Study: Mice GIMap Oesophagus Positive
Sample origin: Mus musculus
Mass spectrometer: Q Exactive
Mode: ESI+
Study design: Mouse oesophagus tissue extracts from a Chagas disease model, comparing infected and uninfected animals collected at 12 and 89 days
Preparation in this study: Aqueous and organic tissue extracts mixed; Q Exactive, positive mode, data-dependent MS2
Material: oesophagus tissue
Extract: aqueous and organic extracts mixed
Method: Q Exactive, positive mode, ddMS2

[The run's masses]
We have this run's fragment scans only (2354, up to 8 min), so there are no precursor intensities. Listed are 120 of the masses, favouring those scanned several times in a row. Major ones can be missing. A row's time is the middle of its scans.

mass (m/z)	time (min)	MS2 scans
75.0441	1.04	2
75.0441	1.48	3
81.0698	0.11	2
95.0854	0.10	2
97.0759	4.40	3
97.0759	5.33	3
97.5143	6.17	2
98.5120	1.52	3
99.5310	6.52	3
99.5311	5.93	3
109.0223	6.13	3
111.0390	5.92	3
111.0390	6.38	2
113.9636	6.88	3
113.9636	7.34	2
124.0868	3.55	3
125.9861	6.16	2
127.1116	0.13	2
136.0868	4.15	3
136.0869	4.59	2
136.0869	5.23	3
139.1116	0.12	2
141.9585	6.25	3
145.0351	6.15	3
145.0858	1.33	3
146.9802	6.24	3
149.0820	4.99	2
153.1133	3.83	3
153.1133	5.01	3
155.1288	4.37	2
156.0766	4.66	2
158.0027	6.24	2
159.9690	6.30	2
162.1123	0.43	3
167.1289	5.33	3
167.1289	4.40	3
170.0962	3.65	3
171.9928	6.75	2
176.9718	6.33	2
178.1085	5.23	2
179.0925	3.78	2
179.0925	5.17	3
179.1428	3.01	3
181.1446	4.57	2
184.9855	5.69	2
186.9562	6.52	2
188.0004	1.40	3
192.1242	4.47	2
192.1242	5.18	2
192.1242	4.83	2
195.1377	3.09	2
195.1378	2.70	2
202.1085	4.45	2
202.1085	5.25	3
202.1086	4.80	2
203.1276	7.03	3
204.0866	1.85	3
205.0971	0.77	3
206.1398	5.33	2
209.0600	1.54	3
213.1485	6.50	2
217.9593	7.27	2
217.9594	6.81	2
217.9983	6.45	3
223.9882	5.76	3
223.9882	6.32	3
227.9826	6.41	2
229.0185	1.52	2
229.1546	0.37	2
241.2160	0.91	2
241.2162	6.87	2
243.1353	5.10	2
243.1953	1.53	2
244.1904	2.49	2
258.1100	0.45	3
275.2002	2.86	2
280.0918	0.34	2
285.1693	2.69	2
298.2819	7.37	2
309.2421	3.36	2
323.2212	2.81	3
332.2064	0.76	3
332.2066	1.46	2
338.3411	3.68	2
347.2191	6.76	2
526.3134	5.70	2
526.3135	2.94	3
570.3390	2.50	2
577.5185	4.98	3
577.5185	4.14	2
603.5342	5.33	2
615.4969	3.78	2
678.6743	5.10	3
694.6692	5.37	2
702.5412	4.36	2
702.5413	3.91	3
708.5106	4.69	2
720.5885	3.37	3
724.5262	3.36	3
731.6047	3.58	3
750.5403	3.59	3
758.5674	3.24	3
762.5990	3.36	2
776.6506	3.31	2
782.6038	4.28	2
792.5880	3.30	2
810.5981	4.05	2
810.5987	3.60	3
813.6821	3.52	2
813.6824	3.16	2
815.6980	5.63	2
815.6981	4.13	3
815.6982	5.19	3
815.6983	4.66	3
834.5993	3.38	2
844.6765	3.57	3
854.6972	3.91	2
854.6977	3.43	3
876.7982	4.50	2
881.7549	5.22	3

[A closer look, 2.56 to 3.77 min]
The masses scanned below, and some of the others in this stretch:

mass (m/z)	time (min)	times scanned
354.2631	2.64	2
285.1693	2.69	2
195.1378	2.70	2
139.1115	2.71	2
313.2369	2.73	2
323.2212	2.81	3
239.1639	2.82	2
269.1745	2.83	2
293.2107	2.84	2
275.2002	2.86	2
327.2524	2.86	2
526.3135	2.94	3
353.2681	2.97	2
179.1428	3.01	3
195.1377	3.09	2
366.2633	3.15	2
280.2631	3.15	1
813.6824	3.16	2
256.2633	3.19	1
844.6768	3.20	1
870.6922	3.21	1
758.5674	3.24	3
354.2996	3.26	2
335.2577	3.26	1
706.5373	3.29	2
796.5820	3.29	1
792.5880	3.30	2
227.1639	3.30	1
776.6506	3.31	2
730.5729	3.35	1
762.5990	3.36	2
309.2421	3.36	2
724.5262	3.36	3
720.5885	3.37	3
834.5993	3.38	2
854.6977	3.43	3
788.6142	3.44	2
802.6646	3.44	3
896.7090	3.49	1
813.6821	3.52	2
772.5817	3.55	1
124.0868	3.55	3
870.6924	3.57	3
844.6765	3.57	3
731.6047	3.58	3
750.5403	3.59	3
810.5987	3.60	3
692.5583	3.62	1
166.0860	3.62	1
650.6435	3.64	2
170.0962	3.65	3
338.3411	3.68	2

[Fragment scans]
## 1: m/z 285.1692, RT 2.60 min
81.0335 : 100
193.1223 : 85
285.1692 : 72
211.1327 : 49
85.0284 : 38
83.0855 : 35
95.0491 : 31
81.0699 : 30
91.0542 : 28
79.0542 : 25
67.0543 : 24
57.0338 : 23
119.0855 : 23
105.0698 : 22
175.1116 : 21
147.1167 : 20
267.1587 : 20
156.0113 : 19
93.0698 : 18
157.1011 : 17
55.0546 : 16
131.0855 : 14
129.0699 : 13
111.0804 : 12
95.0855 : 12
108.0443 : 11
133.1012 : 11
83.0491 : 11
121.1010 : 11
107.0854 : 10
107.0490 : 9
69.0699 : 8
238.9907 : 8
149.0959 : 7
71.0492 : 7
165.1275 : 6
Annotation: The ion is C15H25O5+. Class: Fatty Acyls.
Peaks:
  55.0546: C4H7+
  57.0338: C3H5O+
  67.0543: C5H7+
  69.0699: C5H9+
  71.0492: C4H7O+
  79.0542: C6H7+
  81.0335: C5H5O+
  81.0699: C6H9+
  83.0491: C5H7O+
  83.0855: C6H11+
  85.0284: C4H5O2+
  91.0542: C7H7+
  93.0698: C7H9+
  95.0491: C6H7O+
  95.0855: C7H11+
  105.0698: C8H9+
  107.0490: C7H7O+
  107.0854: C8H11+
  111.0804: C7H11O+
  119.0855: C9H11+
  129.0699: C10H9+
  131.0855: C10H11+
  133.1012: C10H13+
  147.1167: C11H15+
  149.0959: C10H13O+
  157.1011: C12H13+
  165.1275: C11H17O+
  175.1116: C12H15O+
  193.1223: C12H17O2+ loss of C3H8O3
  211.1327: C12H19O3+ loss of C3H6O2
  267.1587: C15H23O4+ loss of H2O
  285.1692: C15H25O5+ (precursor)

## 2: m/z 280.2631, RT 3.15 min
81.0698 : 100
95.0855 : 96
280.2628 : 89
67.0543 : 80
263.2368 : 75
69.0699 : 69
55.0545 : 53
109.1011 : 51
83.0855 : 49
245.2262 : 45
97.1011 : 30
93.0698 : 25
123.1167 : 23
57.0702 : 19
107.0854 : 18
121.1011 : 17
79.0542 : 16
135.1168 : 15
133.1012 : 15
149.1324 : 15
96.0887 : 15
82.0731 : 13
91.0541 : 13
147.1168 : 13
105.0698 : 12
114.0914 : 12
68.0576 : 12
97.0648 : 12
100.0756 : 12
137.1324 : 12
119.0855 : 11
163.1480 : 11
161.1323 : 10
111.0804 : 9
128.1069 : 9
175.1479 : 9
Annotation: The ion is C18H34NO+. Class: Fatty Acyls.
Peaks:
  55.0545: C4H7+
  57.0702: C4H9+
  67.0543: C5H7+
  69.0699: C5H9+
  79.0542: C6H7+
  81.0698: C6H9+
  83.0855: C6H11+
  91.0541: C7H7+
  93.0698: C7H9+
  95.0855: C7H11+
  97.0648: C6H9O+
  97.1011: C7H13+
  100.0756: C5H10NO+
  105.0698: C8H9+
  107.0854: C8H11+
  109.1011: C8H13+
  111.0804: C7H11O+
  114.0914: C6H12NO+
  119.0855: C9H11+
  123.1167: C9H15+
  128.1069: C7H14NO+
  133.1012: C10H13+
  135.1168: C10H15+
  137.1324: C10H17+
  147.1168: C11H15+
  149.1324: C11H17+
  163.1480: C12H19+
  245.2262: C18H29+ loss of H2O + NH3
  263.2368: C18H31O+ loss of NH3
  280.2628: C18H34NO+ (precursor)

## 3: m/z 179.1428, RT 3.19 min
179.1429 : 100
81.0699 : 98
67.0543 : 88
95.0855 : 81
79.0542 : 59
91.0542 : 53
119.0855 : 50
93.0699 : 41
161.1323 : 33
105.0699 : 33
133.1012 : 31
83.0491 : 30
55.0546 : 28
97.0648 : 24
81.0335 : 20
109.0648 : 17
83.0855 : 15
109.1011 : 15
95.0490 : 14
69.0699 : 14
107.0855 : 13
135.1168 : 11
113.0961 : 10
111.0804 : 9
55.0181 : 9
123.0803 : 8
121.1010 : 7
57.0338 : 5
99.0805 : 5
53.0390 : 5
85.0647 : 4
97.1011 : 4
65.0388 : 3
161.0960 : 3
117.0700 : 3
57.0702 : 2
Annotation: The ion is C12H19O+.
Peaks:
  53.0390: C4H5+
  55.0181: C3H3O+
  55.0546: C4H7+
  57.0338: C3H5O+
  67.0543: C5H7+
  69.0699: C5H9+
  79.0542: C6H7+
  81.0335: C5H5O+ loss of C7H14
  81.0699: C6H9+ loss of C6H10O
  83.0491: C5H7O+ loss of C7H12
  83.0855: C6H11+ loss of C6H8O
  85.0647: C5H9O+ loss of C7H10
  91.0542: C7H7+ loss of C5H12O
  93.0699: C7H9+ loss of C5H10O
  95.0490: C6H7O+ loss of C6H12
  95.0855: C7H11+ loss of C5H8O
  97.0648: C6H9O+ loss of C6H10
  99.0805: C6H11O+ loss of C6H8
  105.0699: C8H9+ loss of C4H10O
  107.0855: C8H11+ loss of C4H8O
  109.0648: C7H9O+ loss of C5H10
  109.1011: C8H13+ loss of C4H6O
  111.0804: C7H11O+ loss of C5H8
  113.0961: C7H13O+ loss of C5H6
  119.0855: C9H11+ loss of C3H8O
  123.0803: C8H11O+ loss of C4H8
  133.1012: C10H13+ loss of C2H6O
  135.1168: C10H15+ loss of C2H4O
  161.1323: C12H17+ loss of H2O
  179.1429: C12H19O+ (precursor)

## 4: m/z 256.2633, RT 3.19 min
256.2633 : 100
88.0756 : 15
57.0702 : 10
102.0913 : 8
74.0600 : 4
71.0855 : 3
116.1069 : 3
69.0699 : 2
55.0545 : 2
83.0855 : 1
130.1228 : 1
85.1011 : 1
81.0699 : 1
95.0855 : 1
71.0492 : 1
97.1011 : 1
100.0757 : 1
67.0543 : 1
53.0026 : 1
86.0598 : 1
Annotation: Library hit: Palmitamide; C16H33NO; [M+H]+; CCCCCCCCCCCCCCCC(N)=O. Branching and double-bond position are not determined by this spectrum. (Lipids and lipid-like molecules / Fatty Acyls).
Peaks:
  55.0545: C4H7+
  57.0702: C4H9+
  67.0543: C5H7+
  69.0699: C5H9+
  71.0492: C4H7O+
  71.0855: C5H11+
  74.0600: C3H8NO+
  81.0699: C6H9+
  83.0855: C6H11+
  85.1011: C6H13+
  86.0598: C4H8NO+
  88.0756: C4H10NO+
  95.0855: C7H11+
  97.1011: C7H13+
  100.0757: C5H10NO+
  102.0913: C5H12NO+
  116.1069: C6H14NO+
  130.1228: C7H16NO+
  256.2633: C16H34NO+ (precursor)

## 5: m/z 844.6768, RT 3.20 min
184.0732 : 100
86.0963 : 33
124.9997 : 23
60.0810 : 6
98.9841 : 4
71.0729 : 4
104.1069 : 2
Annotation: PC 40:1, C48H94NO8P, [M+H]+; phosphatidylcholine by its class-specific fragments. Only the total of carbons and double bonds is known.
Peaks:
  60.0810: C3H10N+
  86.0963: C5H12N+
  98.9841: H4O4P+
  124.9997: C2H6O4P+
  184.0732: C5H15NO4P+

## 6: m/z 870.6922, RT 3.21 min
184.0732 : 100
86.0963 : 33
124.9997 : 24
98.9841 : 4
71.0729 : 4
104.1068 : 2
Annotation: Lipid: PC 42:2 (C50H96NO8P, [M+H]+). Only the total of carbons and double bonds is known.
Peaks:
  86.0963: C5H12N+
  98.9841: H4O4P+
  124.9997: C2H6O4P+
  184.0732: C5H15NO4P+

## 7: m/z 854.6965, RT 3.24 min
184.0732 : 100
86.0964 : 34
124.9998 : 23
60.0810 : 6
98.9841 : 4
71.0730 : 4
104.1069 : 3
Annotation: Level 3: PC O-42:3 | C50H96NO7P | [M+H]+. Sum composition; the individual chains are not resolved.
Peaks:
  60.0810: C3H10N+
  86.0964: C5H12N+
  98.9841: H4O4P+
  124.9998: C2H6O4P+
  184.0732: C5H15NO4P+

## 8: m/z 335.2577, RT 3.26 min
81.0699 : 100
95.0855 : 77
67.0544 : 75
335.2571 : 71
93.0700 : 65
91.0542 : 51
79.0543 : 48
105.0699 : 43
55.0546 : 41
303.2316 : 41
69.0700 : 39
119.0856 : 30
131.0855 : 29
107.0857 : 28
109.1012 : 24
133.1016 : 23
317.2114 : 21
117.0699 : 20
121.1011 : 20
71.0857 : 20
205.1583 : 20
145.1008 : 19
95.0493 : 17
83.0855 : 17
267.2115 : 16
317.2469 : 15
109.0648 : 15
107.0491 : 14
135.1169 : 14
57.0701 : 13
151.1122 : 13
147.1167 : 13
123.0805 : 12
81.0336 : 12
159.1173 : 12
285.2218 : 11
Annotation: The ion is C21H35O3+.
Peaks:
  55.0546: C4H7+
  57.0701: C4H9+
  67.0544: C5H7+
  69.0700: C5H9+
  71.0857: C5H11+
  79.0543: C6H7+
  81.0336: C5H5O+
  81.0699: C6H9+
  83.0855: C6H11+
  91.0542: C7H7+
  93.0700: C7H9+
  95.0493: C6H7O+
  95.0855: C7H11+
  105.0699: C8H9+
  107.0491: C7H7O+
  107.0857: C8H11+
  109.0648: C7H9O+
  109.1012: C8H13+
  117.0699: C9H9+
  119.0856: C9H11+
  123.0805: C8H11O+
  131.0855: C10H11+
  133.1016: C10H13+
  135.1169: C10H15+
  145.1008: C11H13+
  147.1167: C11H15+
  151.1122: C10H15O+
  159.1173: C12H15+
  205.1583: C14H21O+
  267.2115: C20H27+
  285.2218: C20H29O+
  303.2316: C20H31O2+ loss of CH4O
  317.2469: C21H33O2+ loss of H2O
  335.2571: C21H35O3+ (precursor)

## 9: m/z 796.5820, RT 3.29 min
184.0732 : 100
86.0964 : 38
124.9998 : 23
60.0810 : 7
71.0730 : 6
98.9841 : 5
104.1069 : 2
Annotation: The ion is C45H83NO8P+. Class: Glycerophospholipids.
Peaks:
  60.0810: C3H10N+
  86.0964: C5H12N+
  98.9841: H4O4P+
  124.9998: C2H6O4P+
  184.0732: C5H15NO4P+

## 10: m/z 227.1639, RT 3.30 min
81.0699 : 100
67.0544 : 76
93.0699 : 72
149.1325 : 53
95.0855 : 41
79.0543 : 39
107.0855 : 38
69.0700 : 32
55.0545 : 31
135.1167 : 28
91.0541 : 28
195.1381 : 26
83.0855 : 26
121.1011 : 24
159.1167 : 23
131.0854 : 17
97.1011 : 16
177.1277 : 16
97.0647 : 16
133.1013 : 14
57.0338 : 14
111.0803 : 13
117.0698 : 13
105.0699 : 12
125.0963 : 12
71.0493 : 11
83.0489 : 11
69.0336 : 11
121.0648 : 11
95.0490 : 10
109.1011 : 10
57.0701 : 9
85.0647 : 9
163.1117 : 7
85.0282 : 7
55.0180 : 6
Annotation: Ion C13H23O3+, likely [M+H]+ of C13H22O3; structure open. Class: Fatty Acyls.
Peaks:
  55.0180: C3H3O+
  55.0545: C4H7+
  57.0338: C3H5O+
  57.0701: C4H9+
  67.0544: C5H7+
  69.0336: C4H5O+
  69.0700: C5H9+
  71.0493: C4H7O+
  79.0543: C6H7+
  81.0699: C6H9+
  83.0489: C5H7O+
  83.0855: C6H11+
  85.0282: C4H5O2+
  85.0647: C5H9O+
  91.0541: C7H7+
  93.0699: C7H9+
  95.0490: C6H7O+
  95.0855: C7H11+
  97.0647: C6H9O+
  97.1011: C7H13+
  105.0699: C8H9+
  107.0855: C8H11+
  109.1011: C8H13+
  111.0803: C7H11O+
  117.0698: C9H9+
  121.0648: C8H9O+
  125.0963: C8H13O+
  131.0854: C10H11+
  133.1013: C10H13+
  135.1167: C10H15+ loss of C3H8O3
  149.1325: C11H17+ loss of C2H6O3
  159.1167: C12H15+
  163.1117: C11H15O+
  177.1277: C12H17O+
  195.1381: C12H19O2+ loss of CH4O

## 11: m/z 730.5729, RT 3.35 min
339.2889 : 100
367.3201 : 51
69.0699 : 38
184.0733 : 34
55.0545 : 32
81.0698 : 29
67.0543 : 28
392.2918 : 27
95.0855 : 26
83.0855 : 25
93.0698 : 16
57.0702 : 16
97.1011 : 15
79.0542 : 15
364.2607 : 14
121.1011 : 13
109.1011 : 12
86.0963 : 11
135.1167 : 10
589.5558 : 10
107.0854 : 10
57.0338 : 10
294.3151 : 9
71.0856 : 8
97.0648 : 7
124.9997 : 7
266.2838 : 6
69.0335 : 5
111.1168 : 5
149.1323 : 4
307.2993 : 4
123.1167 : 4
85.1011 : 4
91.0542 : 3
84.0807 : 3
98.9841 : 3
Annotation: The ion is C41H81NO7P+. Class: Glycerophospholipids.
Peaks:
  55.0545: C4H7+
  57.0338: C3H5O+
  57.0702: C4H9+
  67.0543: C5H7+
  69.0335: C4H5O+
  69.0699: C5H9+
  71.0856: C5H11+
  79.0542: C6H7+
  81.0698: C6H9+
  83.0855: C6H11+
  86.0963: C5H12N+
  93.0698: C7H9+
  95.0855: C7H11+
  97.0648: C6H9O+
  97.1011: C7H13+
  107.0854: C8H11+
  109.1011: C8H13+
  111.1168: C8H15+
  123.1167: C9H15+
  124.9997: C2H6O4P+
  135.1167: C10H15+
  149.1323: C11H17+
  184.0733: C5H15NO4P+
  266.2838: C18H36N+
  294.3151: C20H40N+
  307.2993: C21H39O+
  339.2889: C21H39O3+
  364.2607: C18H39NO4P+
  367.3201: C23H43O3+
  392.2918: C20H43NO4P+
  589.5558: C39H73O3+

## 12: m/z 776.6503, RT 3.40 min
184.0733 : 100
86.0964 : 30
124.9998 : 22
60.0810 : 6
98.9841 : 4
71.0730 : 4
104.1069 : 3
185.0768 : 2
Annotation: ether phosphatidylcholine; PC O-36:0; C44H90NO7P; [M+H]+.
Peaks:
  60.0810: C3H10N+
  86.0964: C5H12N+
  98.9841: H4O4P+
  124.9998: C2H6O4P+
  184.0733: C5H15NO4P+

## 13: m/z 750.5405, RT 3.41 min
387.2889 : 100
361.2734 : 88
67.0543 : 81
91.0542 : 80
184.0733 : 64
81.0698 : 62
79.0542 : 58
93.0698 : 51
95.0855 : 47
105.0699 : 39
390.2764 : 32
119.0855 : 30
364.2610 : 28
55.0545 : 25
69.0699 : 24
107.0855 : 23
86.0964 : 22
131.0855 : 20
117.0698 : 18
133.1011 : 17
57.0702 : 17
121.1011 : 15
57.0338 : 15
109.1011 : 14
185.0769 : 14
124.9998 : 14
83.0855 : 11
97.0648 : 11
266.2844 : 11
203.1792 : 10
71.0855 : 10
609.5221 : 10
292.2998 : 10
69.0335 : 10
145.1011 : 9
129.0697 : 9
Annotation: The ion is C43H77NO7P+. Class: Glycerophospholipids.
Peaks:
  55.0545: C4H7+
  57.0338: C3H5O+
  57.0702: C4H9+
  67.0543: C5H7+
  69.0335: C4H5O+
  69.0699: C5H9+
  71.0855: C5H11+
  79.0542: C6H7+
  81.0698: C6H9+
  83.0855: C6H11+
  86.0964: C5H12N+
  91.0542: C7H7+
  93.0698: C7H9+
  95.0855: C7H11+
  97.0648: C6H9O+
  105.0699: C8H9+
  107.0855: C8H11+
  109.1011: C8H13+
  117.0698: C9H9+
  119.0855: C9H11+
  124.9998: C2H6O4P+
  129.0697: C10H9+
  131.0855: C10H11+
  133.1011: C10H13+
  145.1011: C11H13+
  184.0733: C5H15NO4P+
  203.1792: C15H23+
  266.2844: C18H36N+
  292.2998: C20H38N+
  361.2734: C23H37O3+
  364.2610: C18H39NO4P+
  387.2889: C25H39O3+
  390.2764: C20H41NO4P+

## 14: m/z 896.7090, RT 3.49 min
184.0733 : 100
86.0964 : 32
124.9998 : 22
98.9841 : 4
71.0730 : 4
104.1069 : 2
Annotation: PC 44:3, C52H98NO8P, [M+H]+; phosphatidylcholine by its class-specific fragments.
Peaks:
  86.0964: C5H12N+
  98.9841: H4O4P+
  124.9998: C2H6O4P+
  184.0733: C5H15NO4P+

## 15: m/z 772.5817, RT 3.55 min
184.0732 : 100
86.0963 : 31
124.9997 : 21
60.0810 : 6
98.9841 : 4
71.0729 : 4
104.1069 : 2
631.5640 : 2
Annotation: The ion is C43H83NO8P+. Class: Glycerophospholipids.
Peaks:
  60.0810: C3H10N+
  86.0963: C5H12N+
  98.9841: H4O4P+
  124.9997: C2H6O4P+
  184.0732: C5H15NO4P+

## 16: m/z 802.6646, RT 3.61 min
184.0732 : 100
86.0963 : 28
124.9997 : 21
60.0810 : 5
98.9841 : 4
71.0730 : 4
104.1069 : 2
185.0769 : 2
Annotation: Lipid: PC O-38:1 (C46H92NO7P, [M+H]+).
Peaks:
  60.0810: C3H10N+
  86.0963: C5H12N+
  124.9997: C2H6O4P+
  184.0732: C5H15NO4P+

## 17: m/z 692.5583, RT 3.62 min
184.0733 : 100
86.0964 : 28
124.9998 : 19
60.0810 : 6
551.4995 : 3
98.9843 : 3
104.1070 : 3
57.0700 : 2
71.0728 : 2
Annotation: [M+H]+ of PC O-30:0, C38H78NO7P (rule-based lipid annotation).
Peaks:
  60.0810: C3H10N+
  86.0964: C5H12N+
  124.9998: C2H6O4P+
  184.0733: C5H15NO4P+

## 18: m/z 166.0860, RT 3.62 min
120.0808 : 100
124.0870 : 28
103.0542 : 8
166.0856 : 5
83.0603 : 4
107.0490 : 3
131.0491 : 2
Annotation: [M+H]+ of Phenylalanine (C9H11NO2); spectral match. NC(Cc1ccccc1)C(=O)O No standard was run, so an isomer is possible. (Carboxylic acids and derivatives).
Peaks:
  103.0542: C8H7+ loss of CH5NO2
  107.0490: C7H7O+ loss of C2H5NO
  120.0808: C8H10N+ loss of CH2O2
  131.0491: C9H7O+ loss of H2O + NH3
  166.0856: C9H12NO2+ (precursor)

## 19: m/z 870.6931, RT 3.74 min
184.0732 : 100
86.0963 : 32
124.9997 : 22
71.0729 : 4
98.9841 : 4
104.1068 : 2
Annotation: Level 3: PC 42:2 | C50H96NO8P | [M+H]+.
Peaks:
  86.0963: C5H12N+
  124.9997: C2H6O4P+
  184.0732: C5H15NO4P+

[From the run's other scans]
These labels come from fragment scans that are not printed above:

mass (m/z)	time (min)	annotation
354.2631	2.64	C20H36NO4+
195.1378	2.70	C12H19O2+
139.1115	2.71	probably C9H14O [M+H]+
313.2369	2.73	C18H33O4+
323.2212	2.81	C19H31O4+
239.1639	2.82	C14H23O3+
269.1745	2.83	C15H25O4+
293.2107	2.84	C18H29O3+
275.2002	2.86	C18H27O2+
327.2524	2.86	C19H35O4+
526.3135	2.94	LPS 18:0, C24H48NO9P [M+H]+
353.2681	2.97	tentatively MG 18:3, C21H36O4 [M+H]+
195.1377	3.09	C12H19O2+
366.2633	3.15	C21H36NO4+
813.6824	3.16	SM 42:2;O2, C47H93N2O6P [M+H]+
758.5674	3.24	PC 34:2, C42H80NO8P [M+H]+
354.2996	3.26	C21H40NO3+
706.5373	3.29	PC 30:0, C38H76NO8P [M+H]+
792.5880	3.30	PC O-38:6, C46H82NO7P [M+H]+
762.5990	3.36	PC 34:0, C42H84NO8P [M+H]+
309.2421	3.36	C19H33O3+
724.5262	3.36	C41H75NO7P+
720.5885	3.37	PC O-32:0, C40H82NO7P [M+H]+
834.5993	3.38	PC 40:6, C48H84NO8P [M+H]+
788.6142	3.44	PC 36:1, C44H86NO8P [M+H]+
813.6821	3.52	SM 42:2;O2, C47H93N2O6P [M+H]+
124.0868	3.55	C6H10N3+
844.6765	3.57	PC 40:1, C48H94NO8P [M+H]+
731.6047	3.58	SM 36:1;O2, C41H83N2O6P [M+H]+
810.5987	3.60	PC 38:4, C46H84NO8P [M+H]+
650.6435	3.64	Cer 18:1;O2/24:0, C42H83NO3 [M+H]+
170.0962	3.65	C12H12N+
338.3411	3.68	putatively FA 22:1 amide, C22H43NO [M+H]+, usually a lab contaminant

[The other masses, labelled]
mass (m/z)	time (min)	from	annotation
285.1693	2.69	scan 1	C15H25O5+
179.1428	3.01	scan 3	C12H19O+
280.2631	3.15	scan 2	C18H34NO+
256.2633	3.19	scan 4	putatively Palmitamide or an isomer, C16H33NO [M+H]+, usually a lab contaminant
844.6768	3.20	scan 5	PC 40:1, C48H94NO8P [M+H]+
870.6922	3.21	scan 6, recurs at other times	PC 42:2, C50H96NO8P [M+H]+ (perhaps background, or a peak's tail)
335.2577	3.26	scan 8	C21H35O3+
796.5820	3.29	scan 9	C45H83NO8P+
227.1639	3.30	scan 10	probably C13H22O3 [M+H]+
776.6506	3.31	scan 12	PC O-36:0, C44H90NO7P [M+H]+
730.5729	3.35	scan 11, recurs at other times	C41H81NO7P+ (perhaps background, or a peak's tail)
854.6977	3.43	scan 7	PC O-42:3, C50H96NO7P [M+H]+
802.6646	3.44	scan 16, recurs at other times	PC O-38:1, C46H92NO7P [M+H]+ (perhaps background, or a peak's tail)
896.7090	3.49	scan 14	PC 44:3, C52H98NO8P [M+H]+
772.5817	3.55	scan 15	C43H83NO8P+
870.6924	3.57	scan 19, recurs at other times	PC 42:2, C50H96NO8P [M+H]+ (perhaps background, or a peak's tail)
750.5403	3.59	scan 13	C43H77NO7P+
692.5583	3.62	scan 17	PC O-30:0, C38H78NO7P [M+H]+
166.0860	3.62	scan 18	putatively Phenylalanine, C9H11NO2 [M+H]+